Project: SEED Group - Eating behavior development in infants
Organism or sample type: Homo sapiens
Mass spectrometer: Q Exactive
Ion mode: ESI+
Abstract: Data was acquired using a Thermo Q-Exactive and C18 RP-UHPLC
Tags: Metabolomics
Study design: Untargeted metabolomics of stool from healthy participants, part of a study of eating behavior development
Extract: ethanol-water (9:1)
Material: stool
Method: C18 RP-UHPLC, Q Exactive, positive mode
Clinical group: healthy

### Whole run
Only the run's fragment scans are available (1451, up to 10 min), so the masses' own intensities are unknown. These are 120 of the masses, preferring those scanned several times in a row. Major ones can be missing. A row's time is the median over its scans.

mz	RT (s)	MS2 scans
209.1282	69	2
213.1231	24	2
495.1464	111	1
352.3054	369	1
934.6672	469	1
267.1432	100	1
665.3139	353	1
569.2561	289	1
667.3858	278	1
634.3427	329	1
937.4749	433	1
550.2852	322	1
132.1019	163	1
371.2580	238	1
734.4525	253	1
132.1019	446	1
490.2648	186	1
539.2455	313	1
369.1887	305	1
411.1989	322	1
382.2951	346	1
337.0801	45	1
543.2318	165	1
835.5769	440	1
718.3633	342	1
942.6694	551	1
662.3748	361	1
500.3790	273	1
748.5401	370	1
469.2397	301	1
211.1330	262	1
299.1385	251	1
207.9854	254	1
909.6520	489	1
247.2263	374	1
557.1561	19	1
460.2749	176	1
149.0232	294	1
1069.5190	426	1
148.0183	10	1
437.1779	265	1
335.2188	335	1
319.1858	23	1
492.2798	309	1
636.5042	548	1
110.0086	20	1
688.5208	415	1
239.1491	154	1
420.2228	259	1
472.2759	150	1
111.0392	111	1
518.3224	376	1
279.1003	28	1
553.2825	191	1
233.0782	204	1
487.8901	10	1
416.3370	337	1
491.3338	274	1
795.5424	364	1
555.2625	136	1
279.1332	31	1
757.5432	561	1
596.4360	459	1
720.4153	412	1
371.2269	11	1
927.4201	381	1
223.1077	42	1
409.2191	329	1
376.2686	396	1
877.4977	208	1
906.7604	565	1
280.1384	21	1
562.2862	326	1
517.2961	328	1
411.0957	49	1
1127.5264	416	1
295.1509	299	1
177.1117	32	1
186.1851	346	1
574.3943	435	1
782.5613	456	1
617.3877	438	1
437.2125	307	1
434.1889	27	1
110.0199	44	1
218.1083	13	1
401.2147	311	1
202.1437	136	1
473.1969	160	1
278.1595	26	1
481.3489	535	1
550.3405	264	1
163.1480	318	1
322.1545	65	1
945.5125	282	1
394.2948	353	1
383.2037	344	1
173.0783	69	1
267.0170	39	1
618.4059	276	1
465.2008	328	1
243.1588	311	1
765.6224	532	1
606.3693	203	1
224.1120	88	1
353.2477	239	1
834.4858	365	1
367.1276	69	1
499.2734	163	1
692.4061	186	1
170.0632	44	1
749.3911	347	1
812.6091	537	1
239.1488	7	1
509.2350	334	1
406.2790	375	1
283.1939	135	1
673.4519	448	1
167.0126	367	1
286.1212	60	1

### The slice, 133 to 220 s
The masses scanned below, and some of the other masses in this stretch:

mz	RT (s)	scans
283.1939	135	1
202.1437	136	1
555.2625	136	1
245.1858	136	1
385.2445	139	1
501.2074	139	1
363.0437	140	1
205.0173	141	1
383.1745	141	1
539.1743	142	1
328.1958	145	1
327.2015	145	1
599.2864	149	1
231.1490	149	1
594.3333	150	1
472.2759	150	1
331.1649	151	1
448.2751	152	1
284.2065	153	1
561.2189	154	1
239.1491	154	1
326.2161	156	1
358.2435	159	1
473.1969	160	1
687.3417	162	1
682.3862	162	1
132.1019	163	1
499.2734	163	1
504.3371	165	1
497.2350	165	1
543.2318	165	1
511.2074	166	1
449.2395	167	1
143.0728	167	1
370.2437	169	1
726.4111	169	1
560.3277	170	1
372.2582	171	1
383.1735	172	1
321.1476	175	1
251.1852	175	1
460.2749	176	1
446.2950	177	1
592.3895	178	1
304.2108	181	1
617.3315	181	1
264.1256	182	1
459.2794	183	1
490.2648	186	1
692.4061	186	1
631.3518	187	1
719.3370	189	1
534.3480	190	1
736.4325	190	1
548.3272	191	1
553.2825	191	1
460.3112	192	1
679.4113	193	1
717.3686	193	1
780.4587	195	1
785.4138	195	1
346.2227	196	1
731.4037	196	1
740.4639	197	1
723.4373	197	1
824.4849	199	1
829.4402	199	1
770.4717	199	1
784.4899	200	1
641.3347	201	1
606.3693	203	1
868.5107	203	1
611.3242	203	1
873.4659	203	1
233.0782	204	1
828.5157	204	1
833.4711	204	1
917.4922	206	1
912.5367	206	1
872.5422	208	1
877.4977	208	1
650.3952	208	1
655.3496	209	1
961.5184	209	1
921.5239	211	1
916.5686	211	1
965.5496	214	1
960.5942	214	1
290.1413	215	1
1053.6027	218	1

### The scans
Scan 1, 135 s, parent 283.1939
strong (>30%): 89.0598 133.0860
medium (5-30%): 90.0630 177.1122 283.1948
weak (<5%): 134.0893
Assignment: Tentatively 18-Crown-6, C1COCCOCCOCCOCCOCCO1 (C12H24O6, [M+NH4]+). What was isolated is the M+1 isotope of that ion. Estimated probability 0.56.

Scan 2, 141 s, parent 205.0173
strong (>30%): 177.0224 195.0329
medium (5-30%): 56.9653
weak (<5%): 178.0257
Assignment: Probably not a sample metabolite as such: calcium adduct ion, CaC9H9O3+. Estimated probability 0.69.

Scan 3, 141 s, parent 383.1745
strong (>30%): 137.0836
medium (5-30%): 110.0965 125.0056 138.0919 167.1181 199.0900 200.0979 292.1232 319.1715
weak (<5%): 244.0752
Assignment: Likely formula C17H26N4O4S ([M+H]+, ion C17H27N4O4S+). Estimated probability 0.73.
Assigned peaks: 110.0965 = C7H12N+; 125.0056 = C6H5OS+; 137.0836 = C8H11NO+•; 138.0919 = C8H12NO+; 167.1181 = C9H15N2O+; 199.0900 = C9H15N2OS+; 244.0752 = C9H14N3O3S+; 292.1232 = C15H20N2O2S+•

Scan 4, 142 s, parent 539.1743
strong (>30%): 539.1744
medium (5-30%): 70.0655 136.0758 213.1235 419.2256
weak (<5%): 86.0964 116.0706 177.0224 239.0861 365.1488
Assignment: By mass alone: 136.0758 C8H10NO+, 116.0706 C5H10NO2+, 86.0964 C5H12N+, 70.0655 C4H8N+.

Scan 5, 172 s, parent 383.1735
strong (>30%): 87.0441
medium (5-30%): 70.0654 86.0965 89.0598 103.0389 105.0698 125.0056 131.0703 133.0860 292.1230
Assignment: By mass alone: 131.0703 C6H11O3+, 105.0698 C8H9+, 103.0389 C4H7O3+, 89.0598 C4H9O2+, 87.0441 C4H7O2+, 86.0965 C5H12N+, 70.0654 C4H8N+.

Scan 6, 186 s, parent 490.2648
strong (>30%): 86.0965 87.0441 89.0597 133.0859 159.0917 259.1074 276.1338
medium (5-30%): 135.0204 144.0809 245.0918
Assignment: Best ion formula, uncertain: C24H36N5O6+. Estimated probability 0.59.
Assigned peaks: 86.0965 = C5H12N+; 87.0441 = C4H7O2+; 144.0809 = C10H10N+; 159.0917 = C10H11N2+; 245.0918 = C13H13N2O3+; 259.1074 = C14H15N2O3+; 276.1338 = C14H18N3O3+

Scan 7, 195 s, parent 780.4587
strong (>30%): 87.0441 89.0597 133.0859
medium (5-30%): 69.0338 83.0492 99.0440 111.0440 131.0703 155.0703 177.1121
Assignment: By mass alone: 155.0703 C8H11O3+, 131.0703 C6H11O3+, 111.0440 C6H7O2+, 99.0440 C5H7O2+, 89.0597 C4H9O2+, 87.0441 C4H7O2+, 83.0492 C5H7O+, 69.0338 C4H5O+.

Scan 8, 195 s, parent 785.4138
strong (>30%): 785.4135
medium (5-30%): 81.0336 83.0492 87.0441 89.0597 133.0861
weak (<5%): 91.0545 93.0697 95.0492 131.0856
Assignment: By mass alone: 131.0856 C10H11+, 95.0492 C6H7O+, 93.0697 C7H9+, 91.0545 C7H7+, 89.0597 C4H9O2+, 87.0441 C4H7O2+, 83.0492 C5H7O+, 81.0336 C5H5O+.

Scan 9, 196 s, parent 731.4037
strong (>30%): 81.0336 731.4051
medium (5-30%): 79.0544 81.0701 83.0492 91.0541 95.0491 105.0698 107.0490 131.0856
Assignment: By mass alone: 131.0856 C10H11+, 105.0698 C8H9+, 95.0491 C6H7O+, 91.0541 C7H7+, 83.0492 C5H7O+, 81.0701 C6H9+, 81.0336 C5H5O+, 79.0544 C6H7+.

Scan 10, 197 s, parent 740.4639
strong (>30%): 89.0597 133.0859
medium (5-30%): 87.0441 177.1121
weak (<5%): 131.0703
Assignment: [M+NH4]+ of C32H66O17, probably HO-PEG16-OH, OCCOCCOCCOCCOCCOCCOCCOCCOCCOCCOCCOCCOCCOCCOCCOCCO. Estimated probability 0.84. Class: Organooxygen compounds.
Ranked candidates for C32H66O17 [M+NH4]+: 84% HO-PEG16-OH, OCCOCCOCCOCCOCCOCCOCCOCCOCCOCCOCCOCCOCCOCCOCCOCCO; 16% something else
Assigned peaks: 87.0441 = C4H7O2+; 89.0597 = C4H9O2+ (*CCOCCO); 131.0703 = C6H11O3+; 177.1121 = C8H17O4+ (*CCOCCOCCOCCO)

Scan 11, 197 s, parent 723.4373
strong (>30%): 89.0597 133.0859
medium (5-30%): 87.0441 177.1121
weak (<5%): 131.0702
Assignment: Appears at about the same time as scan 10, and the two masses fit one molecule, C32H66O17, as [M+NH4]+ there and [M+H]+ here. HO-PEG16-OH, OCCOCCOCCOCCOCCOCCOCCOCCOCCOCCOCCOCCOCCOCCOCCOCCO; C32H66O17, [M+H]+. No standard was run. Estimated probability 0.95. Class: Organooxygen compounds.
Ranked candidates for C32H66O17 [M+H]+: 95% HO-PEG16-OH, OCCOCCOCCOCCOCCOCCOCCOCCOCCOCCOCCOCCOCCOCCOCCOCCO; 5% something else
Assigned peaks: 87.0441 = C4H7O2+; 89.0597 = C4H9O2+ (*CCOCCO); 131.0702 = C6H11O3+; 177.1121 = C8H17O4+ (*CCOCCOCCOCCO)

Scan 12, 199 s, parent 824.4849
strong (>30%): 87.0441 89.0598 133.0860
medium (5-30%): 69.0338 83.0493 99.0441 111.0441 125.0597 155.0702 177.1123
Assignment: Best ion formula, uncertain: C36H74NO19+. Estimated probability 0.59.
Ranked candidates for C36H70O19 [M+NH4]+: 9% OCCOCCOCCOCCOCCOCCOCCOCCOC1COC2C(OCCOCCOCCOCCOCCOCCOCCO)COC12 (in silico); 3% OCCOCCOCCOCCOCCOCCOCCOCCOCCOC1COC2C(OCCOCCOCCOCCOCCOCCO)COC12 (in silico); 88% something else
Assigned peaks: 69.0338 = C4H5O+; 83.0493 = C5H7O+; 87.0441 = C4H7O2+; 89.0598 = C4H9O2+; 99.0441 = C5H7O2+; 111.0441 = C6H7O2+; 125.0597 = C7H9O2+; 155.0702 = C8H11O3+; 177.1123 = C8H17O4+

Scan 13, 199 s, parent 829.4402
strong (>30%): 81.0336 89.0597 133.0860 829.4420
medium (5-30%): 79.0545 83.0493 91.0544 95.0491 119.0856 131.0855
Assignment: By mass alone: 131.0855 C10H11+, 119.0856 C9H11+, 95.0491 C6H7O+, 91.0544 C7H7+, 89.0597 C4H9O2+, 83.0493 C5H7O+, 81.0336 C5H5O+, 79.0545 C6H7+.

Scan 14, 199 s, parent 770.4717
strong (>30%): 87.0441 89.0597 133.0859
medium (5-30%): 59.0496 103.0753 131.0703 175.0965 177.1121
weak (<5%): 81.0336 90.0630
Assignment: Best ion formula, uncertain: C33H72NO18+. Estimated probability 0.62.
Assigned peaks: 59.0496 = C3H7O+; 81.0336 = C5H5O+; 87.0441 = C4H7O2+; 89.0597 = C4H9O2+; 103.0753 = C5H11O2+; 131.0703 = C6H11O3+; 175.0965 = C8H15O4+; 177.1121 = C8H17O4+

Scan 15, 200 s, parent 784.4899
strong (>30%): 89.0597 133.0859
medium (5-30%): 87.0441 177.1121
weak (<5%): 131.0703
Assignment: [M+NH4]+ of C34H70O18, probably HO-PEG17-OH, OCCOCCOCCOCCOCCOCCOCCOCCOCCOCCOCCOCCOCCOCCOCCOCCOCCO. Estimated probability 0.87. Class: Organooxygen compounds.
Ranked candidates for C34H70O18 [M+NH4]+: 87% HO-PEG17-OH, OCCOCCOCCOCCOCCOCCOCCOCCOCCOCCOCCOCCOCCOCCOCCOCCOCCO; 13% something else
Assigned peaks: 87.0441 = C4H7O2+; 89.0597 = C4H9O2+ (*CCOCCO); 131.0703 = C6H11O3+; 177.1121 = C8H17O4+ (*CCOCCOCCOCCO)

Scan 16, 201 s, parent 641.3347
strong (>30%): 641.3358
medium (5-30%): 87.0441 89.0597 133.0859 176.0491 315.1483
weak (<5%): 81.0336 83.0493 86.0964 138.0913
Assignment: Best ion formula, uncertain: C25H49N6O13+. Estimated probability 0.57.
Ranked candidates for C25H48N6O13 [M+H]+: 10% [N-]=[N+]=NCOCCOCCOCCOCCOCCOCCOCCOCCOCCOCCOCCOCC(=O)N=[N+]=[N-]; 90% something else
Assigned peaks: 81.0336 = C5H5O+; 83.0493 = C5H7O+; 86.0964 = C5H12N+; 87.0441 = C4H7O2+; 89.0597 = C4H9O2+; 138.0913 = C8H12NO+; 315.1483 = C21H19N2O+; 641.3358 = C25H49N6O13+ precursor

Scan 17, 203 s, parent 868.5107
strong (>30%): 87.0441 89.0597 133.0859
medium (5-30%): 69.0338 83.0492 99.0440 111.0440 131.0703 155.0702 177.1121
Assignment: By mass alone: 155.0702 C8H11O3+, 131.0703 C6H11O3+, 111.0440 C6H7O2+, 99.0440 C5H7O2+, 89.0597 C4H9O2+, 87.0441 C4H7O2+, 83.0492 C5H7O+, 69.0338 C4H5O+.

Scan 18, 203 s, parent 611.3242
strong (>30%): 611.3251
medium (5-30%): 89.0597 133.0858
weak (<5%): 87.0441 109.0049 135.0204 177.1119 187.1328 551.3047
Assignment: Likely formula C26H52O14 ([M+Na]+, ion C26H52NaO14+). This ion alone may not settle the call. Estimated probability 0.85.
Assigned peaks: 87.0441 = C4H7O2+; 89.0597 = C4H9O2+; 177.1119 = C8H17O4+; 187.1328 = C10H19O3+; 551.3047 = C24H48NaO12+; 611.3251 = C26H52NaO14+ precursor

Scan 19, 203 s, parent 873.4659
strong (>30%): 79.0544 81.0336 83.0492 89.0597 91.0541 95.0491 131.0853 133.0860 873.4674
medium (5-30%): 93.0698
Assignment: By mass alone: 131.0853 C10H11+, 95.0491 C6H7O+, 93.0698 C7H9+, 91.0541 C7H7+, 89.0597 C4H9O2+, 83.0492 C5H7O+, 81.0336 C5H5O+, 79.0544 C6H7+.

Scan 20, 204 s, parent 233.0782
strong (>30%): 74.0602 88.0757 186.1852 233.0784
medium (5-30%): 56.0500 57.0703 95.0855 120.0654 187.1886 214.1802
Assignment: Best ion formula, uncertain: C11H14NaO4+. A better scan would help confirm this.

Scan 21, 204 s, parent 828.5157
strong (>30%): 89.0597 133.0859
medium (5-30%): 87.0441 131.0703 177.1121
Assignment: [M+NH4]+ of C36H74O19, probably OCCOCCOCCOCCOCCOCCOCCOCCOCCOCCOCCOCCOCCOCCOCCOCCOCCOCCO. Estimated probability 0.70. Class: Organooxygen compounds.
Ranked candidates for C36H74O19 [M+NH4]+: 70% OCCOCCOCCOCCOCCOCCOCCOCCOCCOCCOCCOCCOCCOCCOCCOCCOCCOCCO; 30% something else
Assigned peaks: 87.0441 = C4H7O2+; 89.0597 = C4H9O2+ (*CCOCCO); 131.0703 = C6H11O3+; 177.1121 = C8H17O4+ (*CCOCCOCCOCCO)

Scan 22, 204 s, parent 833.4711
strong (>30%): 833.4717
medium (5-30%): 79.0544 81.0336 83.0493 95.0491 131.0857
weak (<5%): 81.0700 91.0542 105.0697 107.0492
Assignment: Comes out with scan 21, and the two masses fit one molecule, C36H74O19, as [M+NH4]+ there and [M+Na]+ here. Tentatively OCCOCCOCCOCCOCCOCCOCCOCCOCCOCCOCCOCCOCCOCCOCCOCCOCCOCCO (C36H74O19, [M+Na]+). Estimated probability 0.64. Class: Organooxygen compounds. This ion alone may not settle the call.
Assigned peaks: 79.0544 = C6H7+; 81.0336 = C5H5O+; 81.0700 = C6H9+; 83.0493 = C5H7O+; 91.0542 = C7H7+; 95.0491 = C6H7O+; 105.0697 = C8H9+; 107.0492 = C7H7O+; 131.0857 = C10H11+; 833.4717 = C36H74NaO19+ precursor

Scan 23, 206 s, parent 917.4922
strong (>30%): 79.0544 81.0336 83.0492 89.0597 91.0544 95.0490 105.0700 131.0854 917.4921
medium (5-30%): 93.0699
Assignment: By mass alone: 131.0854 C10H11+, 105.0700 C8H9+, 95.0490 C6H7O+, 93.0699 C7H9+, 91.0544 C7H7+, 89.0597 C4H9O2+, 83.0492 C5H7O+, 81.0336 C5H5O+, 79.0544 C6H7+.

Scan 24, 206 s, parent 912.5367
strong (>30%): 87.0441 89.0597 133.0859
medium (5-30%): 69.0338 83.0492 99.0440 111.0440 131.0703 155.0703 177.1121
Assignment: By mass alone: 155.0703 C8H11O3+, 131.0703 C6H11O3+, 111.0440 C6H7O2+, 99.0440 C5H7O2+, 89.0597 C4H9O2+, 87.0441 C4H7O2+, 83.0492 C5H7O+, 69.0338 C4H5O+.

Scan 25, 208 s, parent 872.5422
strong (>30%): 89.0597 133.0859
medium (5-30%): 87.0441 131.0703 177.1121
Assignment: [M+NH4]+ of C38H78O20, probably OCCOCCOCCOCCOCCOCCOCCOCCOCCOCCOCCOCCOCCOCCOCCOCCOCCOCCOCCO. Estimated probability 0.73. Class: Organooxygen compounds.
Ranked candidates for C38H78O20 [M+NH4]+: 73% OCCOCCOCCOCCOCCOCCOCCOCCOCCOCCOCCOCCOCCOCCOCCOCCOCCOCCOCCO; 27% something else
Assigned peaks: 87.0441 = C4H7O2+; 89.0597 = C4H9O2+ (*CCOCCO); 131.0703 = C6H11O3+; 177.1121 = C8H17O4+ (*CCOCCOCCOCCO)

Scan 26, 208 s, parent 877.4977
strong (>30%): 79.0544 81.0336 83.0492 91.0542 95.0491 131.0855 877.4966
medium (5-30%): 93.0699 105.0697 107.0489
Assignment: Appears at about the same time as scan 25, and together they fit one molecule, C38H78O20, as [M+NH4]+ there and [M+Na]+ here. Tentatively OCCOCCOCCOCCOCCOCCOCCOCCOCCOCCOCCOCCOCCOCCOCCOCCOCCOCCOCCO (C38H78O20, [M+Na]+). Estimated probability 0.68. Class: Organooxygen compounds. This ion alone may not settle the call.
Assigned peaks: 79.0544 = C6H7+; 81.0336 = C5H5O+; 83.0492 = C5H7O+; 91.0542 = C7H7+; 93.0699 = C7H9+; 95.0491 = C6H7O+; 105.0697 = C8H9+; 107.0489 = C7H7O+; 131.0855 = C10H11+; 877.4966 = C38H78NaO20+ precursor

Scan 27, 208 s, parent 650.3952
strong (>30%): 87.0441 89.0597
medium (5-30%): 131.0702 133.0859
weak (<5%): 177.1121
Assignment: [M+NH4]+ of C28H56O15, probably CC(=O)OCCOCCOCCOCCOCCOCCOCCOCCOCCOCCOCCOCCOCCO. Estimated probability 0.75. Class: Carboxylic acids and derivatives.
Ranked candidates for C28H56O15 [M+NH4]+: 75% CC(=O)OCCOCCOCCOCCOCCOCCOCCOCCOCCOCCOCCOCCOCCO; 25% something else
Assigned peaks: 87.0441 = C4H7O2+; 89.0597 = C4H9O2+; 131.0702 = C6H11O3+; 177.1121 = C8H17O4+

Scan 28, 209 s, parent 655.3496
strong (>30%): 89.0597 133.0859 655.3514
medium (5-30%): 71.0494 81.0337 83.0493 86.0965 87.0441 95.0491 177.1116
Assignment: Comes out with scan 27, and together they fit one molecule, C28H56O15, as [M+NH4]+ there and [M+Na]+ here. Going by this scan only: By mass alone: 95.0491 C6H7O+, 89.0597 C4H9O2+, 87.0441 C4H7O2+, 86.0965 C5H12N+, 83.0493 C5H7O+, 81.0337 C5H5O+, 71.0494 C4H7O+.

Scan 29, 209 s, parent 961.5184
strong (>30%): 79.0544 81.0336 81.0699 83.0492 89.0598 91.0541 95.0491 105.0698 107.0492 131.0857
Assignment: By mass alone: 131.0857 C10H11+, 107.0492 C7H7O+, 105.0698 C8H9+, 95.0491 C6H7O+, 91.0541 C7H7+, 89.0598 C4H9O2+, 83.0492 C5H7O+, 81.0699 C6H9+, 81.0336 C5H5O+, 79.0544 C6H7+.

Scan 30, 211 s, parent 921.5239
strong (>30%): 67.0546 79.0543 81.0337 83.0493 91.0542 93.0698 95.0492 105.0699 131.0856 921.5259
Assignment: Tentatively OCCOCCOCCOCCOCCOCCOCCOCCOCCOCCOCCOCCOCCOCCOCCOCCOCCOCCOCCOCCO (C40H82O21, [M+Na]+). A better scan would help confirm this. Estimated probability 0.60.
Ranked candidates for C40H82O21 [M+Na]+: 60% OCCOCCOCCOCCOCCOCCOCCOCCOCCOCCOCCOCCOCCOCCOCCOCCOCCOCCOCCOCCO; 40% something else
Assigned peaks: 67.0546 = C5H7+; 79.0543 = C6H7+; 81.0337 = C5H5O+; 83.0493 = C5H7O+; 91.0542 = C7H7+; 93.0698 = C7H9+; 95.0492 = C6H7O+; 105.0699 = C8H9+; 131.0856 = C10H11+; 921.5259 = C40H82NaO21+ precursor

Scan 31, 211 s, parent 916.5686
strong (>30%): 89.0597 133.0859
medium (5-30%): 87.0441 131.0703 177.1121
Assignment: Elutes with scan 30, and the two masses fit one molecule, C40H82O21, as [M+Na]+ there and [M+NH4]+ here. [M+NH4]+ of C40H82O21, probably OCCOCCOCCOCCOCCOCCOCCOCCOCCOCCOCCOCCOCCOCCOCCOCCOCCOCCOCCOCCO. Estimated probability 0.77. Class: Organooxygen compounds.
Ranked candidates for C40H82O21 [M+NH4]+: 77% OCCOCCOCCOCCOCCOCCOCCOCCOCCOCCOCCOCCOCCOCCOCCOCCOCCOCCOCCOCCO; 23% something else
Assigned peaks: 87.0441 = C4H7O2+; 89.0597 = C4H9O2+ (*CCOCCO); 131.0703 = C6H11O3+; 177.1121 = C8H17O4+ (*CCOCCOCCOCCO)

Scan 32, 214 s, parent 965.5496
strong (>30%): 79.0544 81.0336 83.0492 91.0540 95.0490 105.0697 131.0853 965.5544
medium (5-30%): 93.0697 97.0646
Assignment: Best ion formula, uncertain: C44H85O22+. This ion alone may not settle the call. Estimated probability 0.74.
Assigned peaks: 79.0544 = C6H7+; 81.0336 = C5H5O+; 83.0492 = C5H7O+; 91.0540 = C7H7+; 93.0697 = C7H9+; 95.0490 = C6H7O+; 97.0646 = C6H9O+; 105.0697 = C8H9+; 131.0853 = C10H11+; 965.5544 = C44H85O22+ precursor

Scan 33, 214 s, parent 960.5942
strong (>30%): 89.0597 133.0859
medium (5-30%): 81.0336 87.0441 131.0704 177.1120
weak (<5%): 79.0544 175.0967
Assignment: [M+NH4]+ of C42H86O22, probably OCCOCCOCCOCCOCCOCCOCCOCCOCCOCCOCCOCCOCCOCCOCCOCCOCCOCCOCCOCCOCCO. A better scan would help confirm this. Estimated probability 0.71.
Ranked candidates for C42H86O22 [M+NH4]+: 71% OCCOCCOCCOCCOCCOCCOCCOCCOCCOCCOCCOCCOCCOCCOCCOCCOCCOCCOCCOCCOCCO; 29% something else
Assigned peaks: 79.0544 = C6H7+; 81.0336 = C5H5O+; 87.0441 = C4H7O2+; 89.0597 = C4H9O2+ (*CCOCCO); 131.0704 = C6H11O3+; 175.0967 = C8H15O4+; 177.1120 = C8H17O4+ (*CCOCCOCCOCCO)

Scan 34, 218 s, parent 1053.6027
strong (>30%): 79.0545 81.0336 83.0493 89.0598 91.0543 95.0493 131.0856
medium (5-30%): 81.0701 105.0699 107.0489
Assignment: Tentatively OCCOCCOCCOCCOCCOCCOCCOCCOCCOCCOCCOCCOCCOCCOCCOCCOCCOCCOCCOCCOCCOCCOCCO (C46H94O24, [M+Na]+). This ion alone may not settle the call. Estimated probability 0.60.
Assigned peaks: 79.0545 = C6H7+; 81.0336 = C5H5O+; 81.0701 = C6H9+; 83.0493 = C5H7O+; 89.0598 = C4H9O2+; 91.0543 = C7H7+; 95.0493 = C6H7O+; 105.0699 = C8H9+; 107.0489 = C7H7O+; 131.0856 = C10H11+

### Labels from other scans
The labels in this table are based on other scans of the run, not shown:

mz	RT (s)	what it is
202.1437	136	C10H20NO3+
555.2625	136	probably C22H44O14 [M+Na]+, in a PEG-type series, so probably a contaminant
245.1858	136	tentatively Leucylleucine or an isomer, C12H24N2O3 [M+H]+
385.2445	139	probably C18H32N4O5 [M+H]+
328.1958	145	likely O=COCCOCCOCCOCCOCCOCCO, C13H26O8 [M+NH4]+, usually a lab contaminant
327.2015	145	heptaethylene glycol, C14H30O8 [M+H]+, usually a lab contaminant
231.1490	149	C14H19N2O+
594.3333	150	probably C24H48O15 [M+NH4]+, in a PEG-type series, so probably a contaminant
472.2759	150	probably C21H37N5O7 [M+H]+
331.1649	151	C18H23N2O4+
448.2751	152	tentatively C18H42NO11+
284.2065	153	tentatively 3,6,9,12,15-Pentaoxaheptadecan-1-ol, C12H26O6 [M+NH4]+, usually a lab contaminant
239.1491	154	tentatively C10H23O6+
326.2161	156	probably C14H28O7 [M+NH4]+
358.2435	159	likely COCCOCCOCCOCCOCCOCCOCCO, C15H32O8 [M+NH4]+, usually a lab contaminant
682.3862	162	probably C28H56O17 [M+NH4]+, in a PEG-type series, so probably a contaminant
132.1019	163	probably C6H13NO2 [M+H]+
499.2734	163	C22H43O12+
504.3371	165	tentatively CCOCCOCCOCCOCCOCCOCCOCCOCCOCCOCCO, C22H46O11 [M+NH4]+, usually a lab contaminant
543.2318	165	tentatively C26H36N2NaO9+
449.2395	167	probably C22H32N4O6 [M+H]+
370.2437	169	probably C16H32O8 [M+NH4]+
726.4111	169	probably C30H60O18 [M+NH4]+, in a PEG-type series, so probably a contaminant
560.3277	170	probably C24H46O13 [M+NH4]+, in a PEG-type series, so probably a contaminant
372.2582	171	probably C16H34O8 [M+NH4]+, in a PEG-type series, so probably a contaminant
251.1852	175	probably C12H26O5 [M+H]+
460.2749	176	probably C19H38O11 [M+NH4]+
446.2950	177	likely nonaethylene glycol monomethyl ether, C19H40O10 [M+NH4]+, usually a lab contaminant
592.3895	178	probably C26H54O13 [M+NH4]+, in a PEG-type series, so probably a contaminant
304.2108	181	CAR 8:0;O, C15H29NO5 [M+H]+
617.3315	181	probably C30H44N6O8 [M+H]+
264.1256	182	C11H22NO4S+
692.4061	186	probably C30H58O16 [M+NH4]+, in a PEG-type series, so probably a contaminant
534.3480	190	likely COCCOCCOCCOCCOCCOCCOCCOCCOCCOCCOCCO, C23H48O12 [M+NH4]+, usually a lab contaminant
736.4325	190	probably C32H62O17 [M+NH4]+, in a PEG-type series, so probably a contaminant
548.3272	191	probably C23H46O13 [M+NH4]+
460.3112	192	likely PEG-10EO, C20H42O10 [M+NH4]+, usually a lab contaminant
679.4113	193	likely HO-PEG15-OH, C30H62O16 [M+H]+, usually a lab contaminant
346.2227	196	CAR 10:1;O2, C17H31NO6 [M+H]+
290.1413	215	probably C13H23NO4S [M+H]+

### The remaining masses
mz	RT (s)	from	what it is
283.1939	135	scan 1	perhaps an isotope peak of C12H28NO6+
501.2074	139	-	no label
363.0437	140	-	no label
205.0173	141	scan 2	probably a calcium adduct ion
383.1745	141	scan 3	probably C17H26N4O4S [M+H]+
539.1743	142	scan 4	no label
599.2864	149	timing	probably [M+Na]+ of the molecule that gives 594.3333 (C24H48O15), in a PEG-type series, so probably a contaminant
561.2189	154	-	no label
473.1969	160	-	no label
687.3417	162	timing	probably [M+Na]+ of the molecule that gives 682.3862 (C28H56O17), in a PEG-type series, so probably a contaminant
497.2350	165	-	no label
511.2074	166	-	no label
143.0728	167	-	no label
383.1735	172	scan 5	no label
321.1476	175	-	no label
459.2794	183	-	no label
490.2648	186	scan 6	tentatively C24H36N5O6+
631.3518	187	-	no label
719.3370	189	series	likely a PEG-type polymer or detergent, one of a series with steps of C2H4O
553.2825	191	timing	probably [M+Na]+ of the molecule that gives 548.3272 (C23H46O13)
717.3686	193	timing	probably [M+K]+ of the molecule that gives 679.4113 (likely HO-PEG15-OH), usually a lab contaminant
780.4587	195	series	likely a PEG-type polymer or detergent, one of a series with steps of C2H4O
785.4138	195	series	likely a PEG-type polymer or detergent, one of a series with steps of C2H4O
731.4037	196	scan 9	no label
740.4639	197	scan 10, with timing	probably [M+NH4]+ of the molecule that gives 723.4373 (HO-PEG16-OH), usually a lab contaminant
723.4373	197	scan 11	HO-PEG16-OH, C32H66O17 [M+H]+, usually a lab contaminant
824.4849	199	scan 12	tentatively C36H74NO19+, in a PEG-type series, so probably a contaminant
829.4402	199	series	likely a PEG-type polymer or detergent, one of a series with steps of C2H4O
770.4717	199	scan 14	tentatively C33H72NO18+
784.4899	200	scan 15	likely HO-PEG17-OH, C34H70O18 [M+NH4]+, usually a lab contaminant
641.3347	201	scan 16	tentatively C25H49N6O13+
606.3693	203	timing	probably [M+NH4]+ of the molecule that gives 611.3242 (C26H52O14)
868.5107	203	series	likely a PEG-type polymer or detergent, one of a series with steps of C2H4O
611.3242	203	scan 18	probably C26H52O14 [M+Na]+
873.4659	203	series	likely a PEG-type polymer or detergent, one of a series with steps of C2H4O
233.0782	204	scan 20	tentatively C11H14NaO4+
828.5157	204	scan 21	likely OCCOCCOCCOCCOCCOCCOCCOCCOCCOCCOCCOCCOCCOCCOCCOCCOCCOCCO, C36H74O19 [M+NH4]+, usually a lab contaminant
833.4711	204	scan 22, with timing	probably [M+Na]+ of the molecule that gives 828.5157 (C36H74O19), usually a lab contaminant
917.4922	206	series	likely a PEG-type polymer or detergent, one of a series with steps of C2H4O
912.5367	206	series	likely a PEG-type polymer or detergent, one of a series with steps of C2H4O
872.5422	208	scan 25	likely OCCOCCOCCOCCOCCOCCOCCOCCOCCOCCOCCOCCOCCOCCOCCOCCOCCOCCOCCO, C38H78O20 [M+NH4]+, usually a lab contaminant
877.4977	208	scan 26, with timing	probably [M+Na]+ of the molecule that gives 872.5422 (C38H78O20), usually a lab contaminant
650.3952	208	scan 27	likely CC(=O)OCCOCCOCCOCCOCCOCCOCCOCCOCCOCCOCCOCCOCCO, C28H56O15 [M+NH4]+, usually a lab contaminant
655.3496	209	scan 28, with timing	probably [M+Na]+ of the molecule that gives 650.3952 (C28H56O15), usually a lab contaminant
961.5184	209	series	likely a PEG-type polymer or detergent, one of a series with steps of C2H4O
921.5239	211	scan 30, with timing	probably [M+Na]+ of the molecule that gives 916.5686 (C40H82O21), usually a lab contaminant
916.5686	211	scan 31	likely OCCOCCOCCOCCOCCOCCOCCOCCOCCOCCOCCOCCOCCOCCOCCOCCOCCOCCOCCOCCO, C40H82O21 [M+NH4]+, usually a lab contaminant
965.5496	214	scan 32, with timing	tentatively C44H85O22+, though it may just be [M+Na]+ of the molecule that gives 960.5942 (C42H86O22), usually a lab contaminant
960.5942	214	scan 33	likely OCCOCCOCCOCCOCCOCCOCCOCCOCCOCCOCCOCCOCCOCCOCCOCCOCCOCCOCCOCCOCCO, C42H86O22 [M+NH4]+, usually a lab contaminant
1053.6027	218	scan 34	tentatively OCCOCCOCCOCCOCCOCCOCCOCCOCCOCCOCCOCCOCCOCCOCCOCCOCCOCCOCCOCCOCCOCCOCCO, C46H94O24 [M+Na]+, usually a lab contaminant

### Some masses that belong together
- At 150 s, 2 masses probably come from one molecule, C24H48O15, in a PEG-type series, so probably a contaminant: 594.3333 [M+NH4]+ and 599.2864 [M+Na]+.
- At 162 s, 2 masses probably come from one molecule, C28H56O17, in a PEG-type series, so probably a contaminant: 682.3862 [M+NH4]+ and 687.3417 [M+Na]+.
- At 191 s, 2 masses probably come from one molecule, C23H46O13: 548.3272 [M+NH4]+ and 553.2825 [M+Na]+.
- At 193 s, 2 masses probably come from one molecule, likely HO-PEG15-OH (C30H62O16), usually a lab contaminant: 679.4113 [M+H]+ and 717.3686 [M+K]+.
- At 197 s, 2 masses probably come from one molecule, HO-PEG16-OH (C32H66O17), usually a lab contaminant: 723.4373 [M+H]+ and 740.4639 [M+NH4]+.
- At 203 s, 2 masses probably come from one molecule, C26H52O14: 611.3242 [M+Na]+ and 606.3693 [M+NH4]+.
- At 204 s, 2 masses probably come from one molecule, likely OCCOCCOCCOCCOCCOCCOCCOCCOCCOCCOCCOCCOCCOCCOCCOCCOCCOCCO (C36H74O19), usually a lab contaminant: 828.5157 [M+NH4]+ and 833.4711 [M+Na]+.
- At 208 s, 2 masses probably come from one molecule, likely OCCOCCOCCOCCOCCOCCOCCOCCOCCOCCOCCOCCOCCOCCOCCOCCOCCOCCOCCO (C38H78O20), usually a lab contaminant: 872.5422 [M+NH4]+ and 877.4977 [M+Na]+.
- At 208 s, 2 masses probably come from one molecule, likely CC(=O)OCCOCCOCCOCCOCCOCCOCCOCCOCCOCCOCCOCCOCCO (C28H56O15), usually a lab contaminant: 650.3952 [M+NH4]+ and 655.3496 [M+Na]+.
- At 211 s, 2 masses probably come from one molecule, likely OCCOCCOCCOCCOCCOCCOCCOCCOCCOCCOCCOCCOCCOCCOCCOCCOCCOCCOCCOCCO (C40H82O21), usually a lab contaminant: 916.5686 [M+NH4]+ and 921.5239 [M+Na]+.